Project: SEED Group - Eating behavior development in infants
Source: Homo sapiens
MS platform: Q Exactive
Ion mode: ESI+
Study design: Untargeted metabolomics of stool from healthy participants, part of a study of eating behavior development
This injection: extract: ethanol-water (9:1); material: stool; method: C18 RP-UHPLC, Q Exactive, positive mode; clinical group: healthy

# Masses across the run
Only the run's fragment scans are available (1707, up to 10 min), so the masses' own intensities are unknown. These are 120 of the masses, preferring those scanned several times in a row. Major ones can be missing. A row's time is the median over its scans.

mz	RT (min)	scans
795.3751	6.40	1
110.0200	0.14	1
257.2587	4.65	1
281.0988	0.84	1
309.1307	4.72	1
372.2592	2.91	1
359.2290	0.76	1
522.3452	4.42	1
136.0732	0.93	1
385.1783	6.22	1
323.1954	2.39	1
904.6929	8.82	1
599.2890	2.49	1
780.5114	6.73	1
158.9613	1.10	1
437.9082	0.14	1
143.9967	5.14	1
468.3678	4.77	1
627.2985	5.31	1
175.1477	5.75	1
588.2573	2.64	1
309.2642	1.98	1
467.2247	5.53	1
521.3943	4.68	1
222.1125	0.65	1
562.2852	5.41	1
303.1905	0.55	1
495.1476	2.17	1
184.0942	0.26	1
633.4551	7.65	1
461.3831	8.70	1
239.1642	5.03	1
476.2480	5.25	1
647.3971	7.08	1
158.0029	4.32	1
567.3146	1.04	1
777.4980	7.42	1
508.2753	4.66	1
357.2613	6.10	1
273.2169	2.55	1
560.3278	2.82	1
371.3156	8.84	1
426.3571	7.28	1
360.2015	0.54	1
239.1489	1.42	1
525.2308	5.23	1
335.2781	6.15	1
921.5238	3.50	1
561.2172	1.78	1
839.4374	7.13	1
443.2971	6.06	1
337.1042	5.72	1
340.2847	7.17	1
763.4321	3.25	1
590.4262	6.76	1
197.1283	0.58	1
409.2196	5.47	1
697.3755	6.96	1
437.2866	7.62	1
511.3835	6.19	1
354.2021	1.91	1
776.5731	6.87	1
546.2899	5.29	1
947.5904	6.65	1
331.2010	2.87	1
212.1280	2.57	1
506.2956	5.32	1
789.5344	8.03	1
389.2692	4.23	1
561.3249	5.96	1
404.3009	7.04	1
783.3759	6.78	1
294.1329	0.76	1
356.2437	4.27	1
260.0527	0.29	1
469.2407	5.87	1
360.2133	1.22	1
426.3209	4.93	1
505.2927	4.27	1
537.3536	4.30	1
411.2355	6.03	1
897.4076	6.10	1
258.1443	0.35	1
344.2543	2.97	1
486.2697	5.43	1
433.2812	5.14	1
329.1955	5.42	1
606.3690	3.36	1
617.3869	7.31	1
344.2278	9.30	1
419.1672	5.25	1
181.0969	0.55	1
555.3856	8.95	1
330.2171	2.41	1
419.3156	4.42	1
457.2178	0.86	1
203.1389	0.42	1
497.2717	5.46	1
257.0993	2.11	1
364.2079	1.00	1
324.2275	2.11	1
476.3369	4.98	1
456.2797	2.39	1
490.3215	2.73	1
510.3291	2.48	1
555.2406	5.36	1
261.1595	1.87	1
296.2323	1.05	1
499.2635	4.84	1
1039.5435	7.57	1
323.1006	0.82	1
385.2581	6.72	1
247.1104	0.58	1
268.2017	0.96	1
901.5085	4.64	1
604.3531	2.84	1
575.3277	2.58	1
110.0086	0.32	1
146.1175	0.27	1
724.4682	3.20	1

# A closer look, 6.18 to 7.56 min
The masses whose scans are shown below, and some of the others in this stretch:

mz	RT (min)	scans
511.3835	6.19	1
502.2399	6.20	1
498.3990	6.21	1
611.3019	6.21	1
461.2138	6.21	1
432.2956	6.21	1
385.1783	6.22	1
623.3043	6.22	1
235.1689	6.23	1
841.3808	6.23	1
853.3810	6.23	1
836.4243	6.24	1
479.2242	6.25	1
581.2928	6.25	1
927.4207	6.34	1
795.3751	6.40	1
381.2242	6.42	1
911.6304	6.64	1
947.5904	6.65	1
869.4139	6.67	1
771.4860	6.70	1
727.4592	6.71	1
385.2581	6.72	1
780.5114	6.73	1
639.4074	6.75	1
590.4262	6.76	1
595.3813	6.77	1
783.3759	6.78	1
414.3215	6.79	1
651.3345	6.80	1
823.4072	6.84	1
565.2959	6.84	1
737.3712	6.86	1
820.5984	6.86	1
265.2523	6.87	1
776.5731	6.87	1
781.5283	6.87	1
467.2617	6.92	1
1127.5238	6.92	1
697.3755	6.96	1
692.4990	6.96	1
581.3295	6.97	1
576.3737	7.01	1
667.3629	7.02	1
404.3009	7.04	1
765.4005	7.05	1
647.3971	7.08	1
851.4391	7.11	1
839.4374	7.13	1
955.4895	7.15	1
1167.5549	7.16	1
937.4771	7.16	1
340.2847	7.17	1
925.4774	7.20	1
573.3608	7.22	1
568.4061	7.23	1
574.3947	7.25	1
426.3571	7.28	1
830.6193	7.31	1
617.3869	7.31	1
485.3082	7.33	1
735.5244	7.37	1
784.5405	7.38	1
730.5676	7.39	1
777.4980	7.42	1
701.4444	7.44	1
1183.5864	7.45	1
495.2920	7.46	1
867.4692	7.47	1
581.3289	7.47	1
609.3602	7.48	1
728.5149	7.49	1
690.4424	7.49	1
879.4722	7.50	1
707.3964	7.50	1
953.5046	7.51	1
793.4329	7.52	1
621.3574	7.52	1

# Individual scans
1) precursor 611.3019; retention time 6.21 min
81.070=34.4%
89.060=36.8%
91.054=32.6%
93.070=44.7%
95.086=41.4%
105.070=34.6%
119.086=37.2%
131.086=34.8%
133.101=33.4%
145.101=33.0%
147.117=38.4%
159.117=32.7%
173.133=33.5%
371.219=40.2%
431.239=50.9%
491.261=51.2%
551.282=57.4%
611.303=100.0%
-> Tentative formulas, best first: C26H47N2O14+, score 0.21. Precursor loses C2H4O2 to 551.282, C6H12O6 to 431.239. Fragments with one fitting formula: 173.133 C13H17+, 159.117 C12H15+, 147.117 C11H15+, 145.101 C11H13+, 131.086 C10H11+, 119.086 C9H11+, 105.070 C8H9+, 95.086 C7H11+, 93.070 C7H9+, 91.054 C7H7+, 89.060 C4H9O2+, 81.070 C6H9+.

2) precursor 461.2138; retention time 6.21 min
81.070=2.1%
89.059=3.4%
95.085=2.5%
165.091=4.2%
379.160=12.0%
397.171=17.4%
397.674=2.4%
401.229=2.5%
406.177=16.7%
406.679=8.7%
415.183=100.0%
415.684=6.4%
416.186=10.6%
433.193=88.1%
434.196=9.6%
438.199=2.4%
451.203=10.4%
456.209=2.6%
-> Unassigned.

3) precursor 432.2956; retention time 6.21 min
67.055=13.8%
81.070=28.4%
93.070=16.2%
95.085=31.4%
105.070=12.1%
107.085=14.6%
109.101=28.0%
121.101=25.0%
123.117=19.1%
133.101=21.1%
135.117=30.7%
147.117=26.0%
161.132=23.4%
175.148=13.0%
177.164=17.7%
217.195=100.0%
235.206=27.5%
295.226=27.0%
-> Likely formula C22H38O7 ([M+NH4]+, ion C22H42NO7+).
Assigned peaks: m/z 67.055 C5H7+; m/z 81.070 C6H9+; m/z 93.070 C7H9+; m/z 95.085 C7H11+; m/z 105.070 C8H9+; m/z 107.085 C8H11+; m/z 109.101 C8H13+; m/z 121.101 C9H13+; m/z 123.117 C9H15+; m/z 135.117 C10H15+; m/z 147.117 C11H15+; m/z 161.132 C12H17+; m/z 175.148 C13H19+; m/z 177.164 C13H21+; m/z 217.195 C16H25+; m/z 235.206 C16H27O+; m/z 295.226 C18H31O3+

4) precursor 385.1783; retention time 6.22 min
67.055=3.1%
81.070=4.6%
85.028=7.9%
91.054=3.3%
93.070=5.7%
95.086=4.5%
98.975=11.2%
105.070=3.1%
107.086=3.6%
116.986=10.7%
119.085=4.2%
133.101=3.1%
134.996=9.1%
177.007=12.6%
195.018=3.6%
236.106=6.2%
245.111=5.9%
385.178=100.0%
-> Ion formula probably C21H30KO4+. A better scan would help confirm this.
Assigned peaks: m/z 67.055 C5H7+; m/z 81.070 C6H9+; m/z 85.028 C4H5O2+; m/z 91.054 C7H7+; m/z 93.070 C7H9+; m/z 95.086 C7H11+; m/z 105.070 C8H9+; m/z 107.086 C8H11+; m/z 119.085 C9H11+; m/z 385.178 precursor

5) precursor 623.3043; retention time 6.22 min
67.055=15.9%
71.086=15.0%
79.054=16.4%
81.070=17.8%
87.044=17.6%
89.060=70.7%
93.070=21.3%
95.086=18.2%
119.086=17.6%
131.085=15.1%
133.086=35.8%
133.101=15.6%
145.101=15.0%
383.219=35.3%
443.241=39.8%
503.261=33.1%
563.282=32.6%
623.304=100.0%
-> Tentative formulas, best first: C30H48NaO12+, score 0.17. Precursor loses C2H4O2 to 563.282, C6H12O6 to 443.241. Fragments with one fitting formula: 145.101 C11H13+, 131.085 C10H11+, 119.086 C9H11+, 95.086 C7H11+, 93.070 C7H9+, 89.060 C4H9O2+, 87.044 C4H7O2+, 81.070 C6H9+, 79.054 C6H7+, 71.086 C5H11+, 67.055 C5H7+.

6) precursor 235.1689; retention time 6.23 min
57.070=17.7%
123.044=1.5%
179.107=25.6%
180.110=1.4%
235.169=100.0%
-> Likely 3,5-Ditert-butyl-4-hydroxybenzaldehyde, CC(C)(C)c1cc(C=O)cc(C(C)(C)C)c1O (C15H22O2, [M+H]+).
Candidates for C15H22O2 [M+H]+, with the chance of each: 3,5-Ditert-butyl-4-hydroxybenzaldehyde, CC(C)(C)c1cc(C=O)cc(C(C)(C)C)c1O 0.88; 3,5-Di-tert-butylsalicylaldehyde, CC(C)(C)c1cc(C=O)c(O)c(C(C)(C)C)c1 0.06; not listed 0.06
Assigned peaks: m/z 57.070 C4H9+; m/z 123.044 C7H7O2+; m/z 179.107 C11H15O2+; m/z 235.169 precursor

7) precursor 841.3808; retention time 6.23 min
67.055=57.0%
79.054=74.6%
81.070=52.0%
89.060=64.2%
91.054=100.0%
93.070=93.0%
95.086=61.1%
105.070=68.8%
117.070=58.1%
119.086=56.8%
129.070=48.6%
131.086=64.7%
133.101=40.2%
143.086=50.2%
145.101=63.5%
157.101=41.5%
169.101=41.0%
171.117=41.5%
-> Fragments with one fitting formula: 171.117 C13H15+, 169.101 C13H13+, 157.101 C12H13+, 145.101 C11H13+, 143.086 C11H11+, 131.086 C10H11+, 129.070 C10H9+, 119.086 C9H11+, 117.070 C9H9+, 105.070 C8H9+, 95.086 C7H11+, 93.070 C7H9+, 91.054 C7H7+, 89.060 C4H9O2+, 81.070 C6H9+, 79.054 C6H7+, 67.055 C5H7+.

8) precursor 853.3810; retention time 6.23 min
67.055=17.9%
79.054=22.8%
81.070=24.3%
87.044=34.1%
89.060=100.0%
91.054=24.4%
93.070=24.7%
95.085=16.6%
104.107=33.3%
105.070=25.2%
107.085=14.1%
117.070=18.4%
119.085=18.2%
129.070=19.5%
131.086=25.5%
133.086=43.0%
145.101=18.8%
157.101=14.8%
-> Fragments with one fitting formula: 157.101 C12H13+, 145.101 C11H13+, 131.086 C10H11+, 129.070 C10H9+, 119.085 C9H11+, 117.070 C9H9+, 107.085 C8H11+, 105.070 C8H9+, 104.107 C5H14NO+, 95.085 C7H11+, 93.070 C7H9+, 91.054 C7H7+, 89.060 C4H9O2+, 87.044 C4H7O2+, 81.070 C6H9+, 79.054 C6H7+, 67.055 C5H7+.

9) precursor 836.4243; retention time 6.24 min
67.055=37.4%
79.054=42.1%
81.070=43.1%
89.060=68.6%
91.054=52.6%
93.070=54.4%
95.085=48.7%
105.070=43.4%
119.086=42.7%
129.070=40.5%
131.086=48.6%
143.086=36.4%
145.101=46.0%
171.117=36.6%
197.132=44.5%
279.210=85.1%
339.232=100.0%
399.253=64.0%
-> Fragments with one fitting formula: 171.117 C13H15+, 145.101 C11H13+, 143.086 C11H11+, 131.086 C10H11+, 129.070 C10H9+, 119.086 C9H11+, 105.070 C8H9+, 95.085 C7H11+, 93.070 C7H9+, 91.054 C7H7+, 89.060 C4H9O2+, 81.070 C6H9+, 79.054 C6H7+, 67.055 C5H7+.

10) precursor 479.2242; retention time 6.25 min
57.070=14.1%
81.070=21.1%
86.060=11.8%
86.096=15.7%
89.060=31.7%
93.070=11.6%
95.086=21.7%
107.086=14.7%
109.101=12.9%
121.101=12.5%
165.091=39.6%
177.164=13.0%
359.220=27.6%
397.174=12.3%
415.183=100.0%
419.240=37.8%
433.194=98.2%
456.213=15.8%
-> Tentative formulas, best first: C20H35N2O11+, score 0.16. Fragments with one fitting formula: 121.101 C9H13+, 109.101 C8H13+, 107.086 C8H11+, 95.086 C7H11+, 93.070 C7H9+, 89.060 C4H9O2+, 86.096 C5H12N+, 86.060 C4H8NO+, 81.070 C6H9+, 57.070 C4H9+.

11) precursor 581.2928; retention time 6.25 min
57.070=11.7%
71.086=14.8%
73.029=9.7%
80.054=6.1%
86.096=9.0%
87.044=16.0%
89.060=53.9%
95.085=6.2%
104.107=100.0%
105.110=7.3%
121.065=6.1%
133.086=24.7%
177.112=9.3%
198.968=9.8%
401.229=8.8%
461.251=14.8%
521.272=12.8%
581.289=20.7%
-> Tentative formulas, best first: C26H49N2O8S2+, score 0.17. Precursor loses C2H4O2 to 521.272. Fragments with one fitting formula: 121.065 C8H9O+, 104.107 C5H14NO+, 95.085 C7H11+, 89.060 C4H9O2+, 87.044 C4H7O2+, 86.096 C5H12N+, 73.029 C3H5O2+, 71.086 C5H11+, 57.070 C4H9+.

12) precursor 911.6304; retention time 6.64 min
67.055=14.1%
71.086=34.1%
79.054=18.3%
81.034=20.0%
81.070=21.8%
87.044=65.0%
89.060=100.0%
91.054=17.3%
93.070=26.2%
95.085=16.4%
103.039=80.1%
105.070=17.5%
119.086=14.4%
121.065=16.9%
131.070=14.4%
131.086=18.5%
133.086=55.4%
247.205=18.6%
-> [M+Na]+ of C45H92O16; best candidate, uncertain: CC(O)COC(C)COC(C)COC(C)COC(C)COC(C)COC(C)COC(C)COC(C)COC(C)COC(C)COC(C)COC(C)COC(C)COC(C)CO. Another ion of the same compound would help confirm this.
Assigned peaks: m/z 67.055 C5H7+; m/z 71.086 C5H11+; m/z 79.054 C6H7+; m/z 81.034 C5H5O+; m/z 81.070 C6H9+; m/z 87.044 C4H7O2+; m/z 89.060 C4H9O2+; m/z 91.054 C7H7+; m/z 93.070 C7H9+; m/z 95.085 C7H11+; m/z 103.039 C4H7O3+; m/z 105.070 C8H9+; m/z 119.086 C9H11+; m/z 121.065 C8H9O+; m/z 131.070 C6H11O3+; m/z 131.086 C10H11+; m/z 247.205 C17H27O+

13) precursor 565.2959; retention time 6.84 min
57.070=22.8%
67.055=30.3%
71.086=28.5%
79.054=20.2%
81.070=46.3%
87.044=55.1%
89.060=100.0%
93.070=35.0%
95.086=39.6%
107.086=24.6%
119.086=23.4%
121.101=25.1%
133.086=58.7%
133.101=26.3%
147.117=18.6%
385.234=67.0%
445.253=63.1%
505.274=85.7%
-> Tentative formulas, best first: C25H45N2O12+, score 0.37. Precursor loses C2H4O2 to 505.274, C6H12O6 to 385.234. Fragments with one fitting formula: 147.117 C11H15+, 121.101 C9H13+, 119.086 C9H11+, 107.086 C8H11+, 95.086 C7H11+, 93.070 C7H9+, 89.060 C4H9O2+, 87.044 C4H7O2+, 81.070 C6H9+, 79.054 C6H7+, 71.086 C5H11+, 67.055 C5H7+, 57.070 C4H9+.

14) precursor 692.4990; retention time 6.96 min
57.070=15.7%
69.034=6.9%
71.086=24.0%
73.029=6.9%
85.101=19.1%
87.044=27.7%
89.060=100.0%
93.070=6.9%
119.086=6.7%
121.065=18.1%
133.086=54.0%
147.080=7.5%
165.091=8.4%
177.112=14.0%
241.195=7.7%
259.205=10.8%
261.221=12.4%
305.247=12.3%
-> Fragments with one fitting formula: 121.065 C8H9O+, 119.086 C9H11+, 93.070 C7H9+, 89.060 C4H9O2+, 87.044 C4H7O2+, 85.101 C6H13+, 73.029 C3H5O2+, 71.086 C5H11+, 69.034 C4H5O+, 57.070 C4H9+.

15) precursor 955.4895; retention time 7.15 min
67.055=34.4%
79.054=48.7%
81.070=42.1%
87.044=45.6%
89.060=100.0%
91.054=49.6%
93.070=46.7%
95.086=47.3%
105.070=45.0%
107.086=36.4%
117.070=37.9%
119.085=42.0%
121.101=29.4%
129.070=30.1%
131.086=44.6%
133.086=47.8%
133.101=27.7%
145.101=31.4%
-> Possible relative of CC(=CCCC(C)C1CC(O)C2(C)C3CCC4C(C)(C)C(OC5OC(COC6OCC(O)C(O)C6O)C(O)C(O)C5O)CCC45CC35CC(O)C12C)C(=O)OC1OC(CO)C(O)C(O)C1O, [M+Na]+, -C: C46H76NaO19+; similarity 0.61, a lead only. Fragments with one fitting formula: 145.101 C11H13+, 131.086 C10H11+, 129.070 C10H9+, 121.101 C9H13+, 119.085 C9H11+, 117.070 C9H9+, 107.086 C8H11+, 105.070 C8H9+, 95.086 C7H11+, 93.070 C7H9+, 91.054 C7H7+, 89.060 C4H9O2+, 87.044 C4H7O2+, 81.070 C6H9+, 79.054 C6H7+, 67.055 C5H7+.

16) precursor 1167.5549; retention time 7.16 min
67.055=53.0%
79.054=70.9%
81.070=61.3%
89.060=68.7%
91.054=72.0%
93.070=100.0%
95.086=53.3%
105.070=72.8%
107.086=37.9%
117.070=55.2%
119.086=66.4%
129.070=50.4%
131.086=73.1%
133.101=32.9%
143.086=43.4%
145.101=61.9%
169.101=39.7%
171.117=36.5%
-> Fragments with one fitting formula: 171.117 C13H15+, 169.101 C13H13+, 145.101 C11H13+, 143.086 C11H11+, 131.086 C10H11+, 129.070 C10H9+, 119.086 C9H11+, 117.070 C9H9+, 107.086 C8H11+, 105.070 C8H9+, 95.086 C7H11+, 93.070 C7H9+, 91.054 C7H7+, 89.060 C4H9O2+, 81.070 C6H9+, 79.054 C6H7+, 67.055 C5H7+.

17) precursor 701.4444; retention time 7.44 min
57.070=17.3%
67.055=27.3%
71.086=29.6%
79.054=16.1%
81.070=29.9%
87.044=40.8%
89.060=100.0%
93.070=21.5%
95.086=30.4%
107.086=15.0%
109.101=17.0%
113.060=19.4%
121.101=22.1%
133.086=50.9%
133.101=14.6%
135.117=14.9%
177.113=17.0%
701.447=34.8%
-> Likely formula C35H66O12 ([M+Na]+, ion C35H66NaO12+). Another ion of the same compound would help confirm this.
Assigned peaks: m/z 57.070 C4H9+; m/z 67.055 C5H7+; m/z 71.086 C5H11+; m/z 79.054 C6H7+; m/z 81.070 C6H9+; m/z 87.044 C4H7O2+; m/z 89.060 C4H9O2+; m/z 93.070 C7H9+; m/z 95.086 C7H11+; m/z 107.086 C8H11+; m/z 109.101 C8H13+; m/z 113.060 C6H9O2+; m/z 121.101 C9H13+; m/z 135.117 C10H15+; m/z 177.113 C8H17O4+; m/z 701.447 precursor

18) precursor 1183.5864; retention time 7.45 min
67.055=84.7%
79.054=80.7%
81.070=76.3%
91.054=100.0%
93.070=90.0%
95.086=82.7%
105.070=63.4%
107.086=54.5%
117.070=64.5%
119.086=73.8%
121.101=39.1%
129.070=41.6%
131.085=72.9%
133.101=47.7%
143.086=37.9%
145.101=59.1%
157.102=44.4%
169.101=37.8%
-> Fragments with one fitting formula: 169.101 C13H13+, 157.102 C12H13+, 145.101 C11H13+, 143.086 C11H11+, 131.085 C10H11+, 129.070 C10H9+, 121.101 C9H13+, 119.086 C9H11+, 117.070 C9H9+, 107.086 C8H11+, 105.070 C8H9+, 95.086 C7H11+, 93.070 C7H9+, 91.054 C7H7+, 81.070 C6H9+, 79.054 C6H7+, 67.055 C5H7+.

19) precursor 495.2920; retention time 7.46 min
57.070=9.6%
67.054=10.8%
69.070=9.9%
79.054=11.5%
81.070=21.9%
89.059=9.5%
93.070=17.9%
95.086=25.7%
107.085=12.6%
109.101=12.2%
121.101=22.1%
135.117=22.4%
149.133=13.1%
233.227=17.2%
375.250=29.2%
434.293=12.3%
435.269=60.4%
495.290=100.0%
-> Likely formula C25H44O8 ([M+Na]+, ion C25H44NaO8+).
Assigned peaks: m/z 57.070 C4H9+; m/z 67.054 C5H7+; m/z 69.070 C5H9+; m/z 79.054 C6H7+; m/z 81.070 C6H9+; m/z 89.059 C4H9O2+; m/z 93.070 C7H9+; m/z 95.086 C7H11+; m/z 107.085 C8H11+; m/z 109.101 C8H13+; m/z 121.101 C9H13+; m/z 135.117 C10H15+; m/z 149.133 C11H17+; m/z 233.227 C17H29+; m/z 375.250 C21H36NaO4+; m/z 495.290 precursor

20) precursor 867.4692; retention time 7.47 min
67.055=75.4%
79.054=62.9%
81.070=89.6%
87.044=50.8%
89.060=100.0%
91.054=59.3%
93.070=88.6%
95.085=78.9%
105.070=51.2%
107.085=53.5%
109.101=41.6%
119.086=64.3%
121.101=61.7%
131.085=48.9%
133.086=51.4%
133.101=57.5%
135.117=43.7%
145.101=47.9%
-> Likely formula C43H72O16 ([M+Na]+, ion C43H72NaO16+). Another ion of the same compound would help confirm this.
Assigned peaks: m/z 67.055 C5H7+; m/z 79.054 C6H7+; m/z 81.070 C6H9+; m/z 87.044 C4H7O2+; m/z 89.060 C4H9O2+; m/z 91.054 C7H7+; m/z 93.070 C7H9+; m/z 95.085 C7H11+; m/z 105.070 C8H9+; m/z 107.085 C8H11+; m/z 109.101 C8H13+; m/z 119.086 C9H11+; m/z 121.101 C9H13+; m/z 131.085 C10H11+; m/z 135.117 C10H15+; m/z 145.101 C11H13+

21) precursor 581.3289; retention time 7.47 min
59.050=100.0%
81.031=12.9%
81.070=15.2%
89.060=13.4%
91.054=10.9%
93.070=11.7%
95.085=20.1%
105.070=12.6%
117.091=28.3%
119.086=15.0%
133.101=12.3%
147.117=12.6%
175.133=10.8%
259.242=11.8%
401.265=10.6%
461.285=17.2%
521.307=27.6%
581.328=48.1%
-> Ion formula probably C29H50NaO10+. Another ion of the same compound would help confirm this.
Assigned peaks: m/z 59.050 C3H7O+; m/z 81.031 C3H6NaO+; m/z 81.070 C6H9+; m/z 89.060 C4H9O2+; m/z 91.054 C7H7+; m/z 93.070 C7H9+; m/z 95.085 C7H11+; m/z 105.070 C8H9+; m/z 117.091 C6H13O2+; m/z 119.086 C9H11+; m/z 147.117 C11H15+; m/z 175.133 C9H19O3+; m/z 259.242 C19H31+; m/z 401.265 C23H38NaO4+; m/z 461.285 C25H42NaO6+; m/z 521.307 C27H46NaO8+; m/z 581.328 precursor

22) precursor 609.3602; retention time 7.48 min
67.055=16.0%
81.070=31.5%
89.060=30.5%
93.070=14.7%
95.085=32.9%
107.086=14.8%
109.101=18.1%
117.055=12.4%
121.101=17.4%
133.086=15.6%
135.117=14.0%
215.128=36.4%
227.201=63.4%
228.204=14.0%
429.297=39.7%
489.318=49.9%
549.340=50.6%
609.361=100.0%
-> Tentative formulas, best first: C31H54NaO10+, score 0.21. Precursor loses C2H4O2 to 549.340, C6H12O6 to 429.297. Fragments with one fitting formula: 135.117 C10H15+, 121.101 C9H13+, 117.055 C5H9O3+, 109.101 C8H13+, 107.086 C8H11+, 95.085 C7H11+, 93.070 C7H9+, 89.060 C4H9O2+, 81.070 C6H9+, 67.055 C5H7+.

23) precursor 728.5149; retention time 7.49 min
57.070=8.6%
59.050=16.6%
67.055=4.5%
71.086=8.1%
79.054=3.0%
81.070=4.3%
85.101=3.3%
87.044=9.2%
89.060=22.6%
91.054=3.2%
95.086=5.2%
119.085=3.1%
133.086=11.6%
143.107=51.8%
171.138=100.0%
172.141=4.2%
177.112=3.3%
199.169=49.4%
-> Likely formula C36H70O13 ([M+NH4]+, ion C36H74NO13+).
Candidates for C36H70O13 [M+NH4]+, with the chance of each: CCCCCCCCCC(=O)OCCOCCOCCOCCOCCOCCOCCOCCOCCOCCOC(=O)CCCCC 0.16; CCCCC(CC)C(=O)OCCOCCOCCOCCOCCOCCOCCOCCOCCOCCOC(=O)C(CC)CCCC 0.11; CCCCCCCC(=O)OCCOCCOCCOCCOCCOCCOCCOCCOCCOCCOC(=O)C(CC)CCCC 0.06; CCCCCCCC(=O)OCCOCCOCCOCCOCCOCCOCCOCCOCCOCCOC(=O)CCCCCCC 0.03; not listed 0.64
Assigned peaks: m/z 57.070 C4H9+; m/z 59.050 C3H7O+; m/z 67.055 C5H7+; m/z 71.086 C5H11+; m/z 81.070 C6H9+; m/z 87.044 C4H7O2+; m/z 89.060 C4H9O2+; m/z 95.086 C7H11+; m/z 143.107 C8H15O2+; m/z 171.138 C10H19O2+; m/z 199.169 C12H23O2+

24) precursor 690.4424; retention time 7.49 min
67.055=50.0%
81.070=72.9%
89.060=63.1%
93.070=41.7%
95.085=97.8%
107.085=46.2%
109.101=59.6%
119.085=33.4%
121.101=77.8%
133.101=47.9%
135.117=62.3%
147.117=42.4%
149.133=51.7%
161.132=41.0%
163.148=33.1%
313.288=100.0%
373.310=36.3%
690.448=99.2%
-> Tentative formulas, best first: C35H64NO12+, score 0.63. Assuming C35H64NO12+: fragment formulas: 373.310 C25H41O2+, 313.288 C23H37+, 163.148 C12H19+, 161.132 C12H17+, 149.133 C11H17+, 147.117 C11H15+, 135.117 C10H15+, 121.101 C9H13+, 119.085 C9H11+, 109.101 C8H13+, 107.085 C8H11+, 95.085 C7H11+, 93.070 C7H9+, 89.060 C4H9O2+, 81.070 C6H9+, 67.055 C5H7+.

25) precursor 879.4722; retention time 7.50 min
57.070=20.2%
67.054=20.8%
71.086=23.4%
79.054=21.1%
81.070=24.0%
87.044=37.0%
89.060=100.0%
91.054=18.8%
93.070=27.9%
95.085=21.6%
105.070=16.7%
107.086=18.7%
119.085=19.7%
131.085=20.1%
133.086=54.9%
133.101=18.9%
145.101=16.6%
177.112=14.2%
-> Ion formula probably C44H72NaO16+. Another ion of the same compound would help confirm this.
Assigned peaks: m/z 57.070 C4H9+; m/z 67.054 C5H7+; m/z 71.086 C5H11+; m/z 79.054 C6H7+; m/z 81.070 C6H9+; m/z 87.044 C4H7O2+; m/z 89.060 C4H9O2+; m/z 91.054 C7H7+; m/z 93.070 C7H9+; m/z 95.085 C7H11+; m/z 105.070 C8H9+; m/z 107.086 C8H11+; m/z 119.085 C9H11+; m/z 131.085 C10H11+; m/z 145.101 C11H13+; m/z 177.112 C8H17O4+

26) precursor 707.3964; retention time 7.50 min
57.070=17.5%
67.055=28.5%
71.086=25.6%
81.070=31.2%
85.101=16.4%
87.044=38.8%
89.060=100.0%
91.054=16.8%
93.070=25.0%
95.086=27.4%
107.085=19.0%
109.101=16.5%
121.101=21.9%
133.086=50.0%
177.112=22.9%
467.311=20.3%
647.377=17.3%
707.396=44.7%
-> Tentative formulas, best first: C31H64O15P+, score 0.79; C36H60NaO12+, score 0.20. If right, neutral C31H63O15P, [M+H]+. Assuming C31H64O15P+: peaks explained: 647.377 C29H60O13P+, 467.311 C23H48O7P+, 177.112 C8H17O4+, 121.101 C9H13+, 109.101 C8H13+, 107.085 C8H11+, 95.086 C7H11+, 93.070 C7H9+, 91.054 C7H7+, 89.060 C4H9O2+, 87.044 C4H7O2+, 85.101 C6H13+, 81.070 C6H9+, 71.086 C5H11+, 67.055 C5H7+, 57.070 C4H9+. Precursor loses C2H4O2 to 647.377.

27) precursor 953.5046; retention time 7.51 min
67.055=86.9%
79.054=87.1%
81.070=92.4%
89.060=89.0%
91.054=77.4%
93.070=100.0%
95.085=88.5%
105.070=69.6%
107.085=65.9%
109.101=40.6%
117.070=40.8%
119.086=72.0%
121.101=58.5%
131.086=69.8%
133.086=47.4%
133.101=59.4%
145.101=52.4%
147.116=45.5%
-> Ion formula probably C47H78NaO18+. Another ion of the same compound would help confirm this.
Assigned peaks: m/z 67.055 C5H7+; m/z 79.054 C6H7+; m/z 81.070 C6H9+; m/z 89.060 C4H9O2+; m/z 91.054 C7H7+; m/z 93.070 C7H9+; m/z 95.085 C7H11+; m/z 105.070 C8H9+; m/z 107.085 C8H11+; m/z 109.101 C8H13+; m/z 117.070 C9H9+; m/z 119.086 C9H11+; m/z 121.101 C9H13+; m/z 131.086 C10H11+; m/z 145.101 C11H13+; m/z 147.116 C11H15+

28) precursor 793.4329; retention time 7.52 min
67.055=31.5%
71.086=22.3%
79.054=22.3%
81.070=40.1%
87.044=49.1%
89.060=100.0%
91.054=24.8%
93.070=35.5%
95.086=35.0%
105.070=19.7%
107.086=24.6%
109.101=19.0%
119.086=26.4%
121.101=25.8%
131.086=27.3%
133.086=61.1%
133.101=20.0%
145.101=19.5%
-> Fragments with one fitting formula: 145.101 C11H13+, 131.086 C10H11+, 121.101 C9H13+, 119.086 C9H11+, 109.101 C8H13+, 107.086 C8H11+, 105.070 C8H9+, 95.086 C7H11+, 93.070 C7H9+, 91.054 C7H7+, 89.060 C4H9O2+, 87.044 C4H7O2+, 81.070 C6H9+, 79.054 C6H7+, 71.086 C5H11+, 67.055 C5H7+.

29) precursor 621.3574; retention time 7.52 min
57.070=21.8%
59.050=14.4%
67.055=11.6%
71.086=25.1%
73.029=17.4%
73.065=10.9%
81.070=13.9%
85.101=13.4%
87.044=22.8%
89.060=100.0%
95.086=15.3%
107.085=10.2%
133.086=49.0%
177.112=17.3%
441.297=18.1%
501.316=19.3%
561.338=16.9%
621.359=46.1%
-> Precursor loses C2H4O2 to 561.338. Fragments with one fitting formula: 107.085 C8H11+, 95.086 C7H11+, 89.060 C4H9O2+, 87.044 C4H7O2+, 85.101 C6H13+, 81.070 C6H9+, 73.065 C4H9O+, 73.029 C3H5O2+, 71.086 C5H11+, 67.055 C5H7+, 59.050 C3H7O+, 57.070 C4H9+.

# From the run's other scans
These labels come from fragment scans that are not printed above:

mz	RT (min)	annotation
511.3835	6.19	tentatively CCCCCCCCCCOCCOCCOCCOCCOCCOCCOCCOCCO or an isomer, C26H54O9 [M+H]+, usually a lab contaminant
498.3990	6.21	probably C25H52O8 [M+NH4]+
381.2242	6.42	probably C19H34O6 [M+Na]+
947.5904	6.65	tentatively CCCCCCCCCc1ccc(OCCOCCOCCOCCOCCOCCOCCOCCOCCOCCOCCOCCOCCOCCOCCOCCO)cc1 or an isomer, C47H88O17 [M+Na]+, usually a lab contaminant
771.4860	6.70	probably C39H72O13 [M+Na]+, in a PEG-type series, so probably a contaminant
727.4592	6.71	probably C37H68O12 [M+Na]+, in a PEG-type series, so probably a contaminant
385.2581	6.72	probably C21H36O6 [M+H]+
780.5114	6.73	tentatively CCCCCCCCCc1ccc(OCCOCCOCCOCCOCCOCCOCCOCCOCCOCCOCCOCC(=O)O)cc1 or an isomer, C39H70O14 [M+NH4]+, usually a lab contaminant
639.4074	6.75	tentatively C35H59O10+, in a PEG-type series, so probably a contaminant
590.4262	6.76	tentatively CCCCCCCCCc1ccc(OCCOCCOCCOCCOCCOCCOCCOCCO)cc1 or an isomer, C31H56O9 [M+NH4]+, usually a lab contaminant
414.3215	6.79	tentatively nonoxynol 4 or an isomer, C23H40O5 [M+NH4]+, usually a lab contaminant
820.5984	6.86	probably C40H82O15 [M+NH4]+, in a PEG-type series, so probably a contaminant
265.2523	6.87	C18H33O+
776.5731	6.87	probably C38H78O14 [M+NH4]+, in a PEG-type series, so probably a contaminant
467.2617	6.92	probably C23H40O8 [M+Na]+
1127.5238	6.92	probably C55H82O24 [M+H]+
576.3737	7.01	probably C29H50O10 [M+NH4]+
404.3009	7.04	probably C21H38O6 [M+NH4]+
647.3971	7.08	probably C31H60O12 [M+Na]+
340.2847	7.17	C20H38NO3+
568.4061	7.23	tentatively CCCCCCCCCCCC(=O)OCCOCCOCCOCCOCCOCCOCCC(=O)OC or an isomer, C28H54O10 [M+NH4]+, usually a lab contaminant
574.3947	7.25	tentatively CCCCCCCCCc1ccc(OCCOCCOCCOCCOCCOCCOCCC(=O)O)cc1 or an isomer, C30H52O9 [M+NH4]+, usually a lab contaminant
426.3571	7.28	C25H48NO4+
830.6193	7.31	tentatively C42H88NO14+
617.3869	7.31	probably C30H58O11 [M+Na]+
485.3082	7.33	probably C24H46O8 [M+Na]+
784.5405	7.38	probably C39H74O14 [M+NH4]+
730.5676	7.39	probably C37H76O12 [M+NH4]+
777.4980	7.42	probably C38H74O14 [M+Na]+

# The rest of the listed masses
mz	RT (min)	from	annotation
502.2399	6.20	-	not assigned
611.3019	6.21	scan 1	not assigned
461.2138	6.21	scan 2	not assigned
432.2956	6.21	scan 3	probably C22H38O7 [M+NH4]+
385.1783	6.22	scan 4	tentatively C21H30KO4+
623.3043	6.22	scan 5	not assigned
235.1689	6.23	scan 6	likely 3,5-Ditert-butyl-4-hydroxybenzaldehyde, C15H22O2 [M+H]+, usually a lab contaminant
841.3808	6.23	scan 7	not assigned
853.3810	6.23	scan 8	not assigned
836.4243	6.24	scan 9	not assigned
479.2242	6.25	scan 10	not assigned
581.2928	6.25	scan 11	not assigned
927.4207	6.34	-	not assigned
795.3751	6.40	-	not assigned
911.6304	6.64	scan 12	tentatively CC(O)COC(C)COC(C)COC(C)COC(C)COC(C)COC(C)COC(C)COC(C)COC(C)COC(C)COC(C)COC(C)COC(C)COC(C)CO, C45H92O16 [M+Na]+, usually a lab contaminant
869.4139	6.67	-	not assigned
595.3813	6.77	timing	probably [M+Na]+ of the molecule that gives 590.4262 (tentatively CCCCCCCCCc1ccc(OCCOCCOCCOCCOCCOCCOCCOCCO)cc1 or an isomer), usually a lab contaminant
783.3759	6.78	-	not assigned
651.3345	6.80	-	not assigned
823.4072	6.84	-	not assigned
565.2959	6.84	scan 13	not assigned
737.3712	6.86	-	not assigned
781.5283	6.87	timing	probably [M+Na]+ of the molecule that gives 776.5731 (C38H78O14), in a PEG-type series, so probably a contaminant
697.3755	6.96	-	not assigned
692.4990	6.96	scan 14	not assigned
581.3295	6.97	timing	probably [M+Na]+ of the molecule that gives 576.3737 (C29H50O10)
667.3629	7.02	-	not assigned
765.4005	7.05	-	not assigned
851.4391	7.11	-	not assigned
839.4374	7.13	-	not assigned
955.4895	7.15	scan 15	not assigned
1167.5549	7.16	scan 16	not assigned
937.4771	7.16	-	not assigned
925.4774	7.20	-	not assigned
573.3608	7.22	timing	probably [M+Na]+ of the molecule that gives 568.4061 (tentatively CCCCCCCCCCCC(=O)OCCOCCOCCOCCOCCOCCOCCC(=O)OC or an isomer), usually a lab contaminant
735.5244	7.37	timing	probably [M+Na]+ of the molecule that gives 730.5676 (C37H76O12)
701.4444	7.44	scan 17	probably C35H66O12 [M+Na]+
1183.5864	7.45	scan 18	not assigned
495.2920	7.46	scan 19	probably C25H44O8 [M+Na]+
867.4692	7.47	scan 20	probably C43H72O16 [M+Na]+
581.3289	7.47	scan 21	tentatively C29H50NaO10+
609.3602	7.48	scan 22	not assigned
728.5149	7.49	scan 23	probably C36H70O13 [M+NH4]+
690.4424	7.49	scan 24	not assigned
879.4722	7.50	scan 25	tentatively C44H72NaO16+
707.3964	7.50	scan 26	not assigned
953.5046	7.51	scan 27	tentatively C47H78NaO18+
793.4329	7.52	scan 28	not assigned
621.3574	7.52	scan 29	not assigned

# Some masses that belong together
- At 6.76 min, 2 masses probably come from one molecule, tentatively CCCCCCCCCc1ccc(OCCOCCOCCOCCOCCOCCOCCOCCO)cc1 or an isomer (C31H56O9), usually a lab contaminant: 590.4262 [M+NH4]+ and 595.3813 [M+Na]+.
- At 6.87 min, 2 masses probably come from one molecule, C38H78O14, in a PEG-type series, so probably a contaminant: 776.5731 [M+NH4]+ and 781.5283 [M+Na]+.
- At 7.01 min, 2 masses probably come from one molecule, C29H50O10: 576.3737 [M+NH4]+ and 581.3295 [M+Na]+.
- At 7.23 min, 2 masses probably come from one molecule, tentatively CCCCCCCCCCCC(=O)OCCOCCOCCOCCOCCOCCOCCC(=O)OC or an isomer (C28H54O10), usually a lab contaminant: 568.4061 [M+NH4]+ and 573.3608 [M+Na]+.
- At 7.39 min, 2 masses probably come from one molecule, C37H76O12: 730.5676 [M+NH4]+ and 735.5244 [M+Na]+.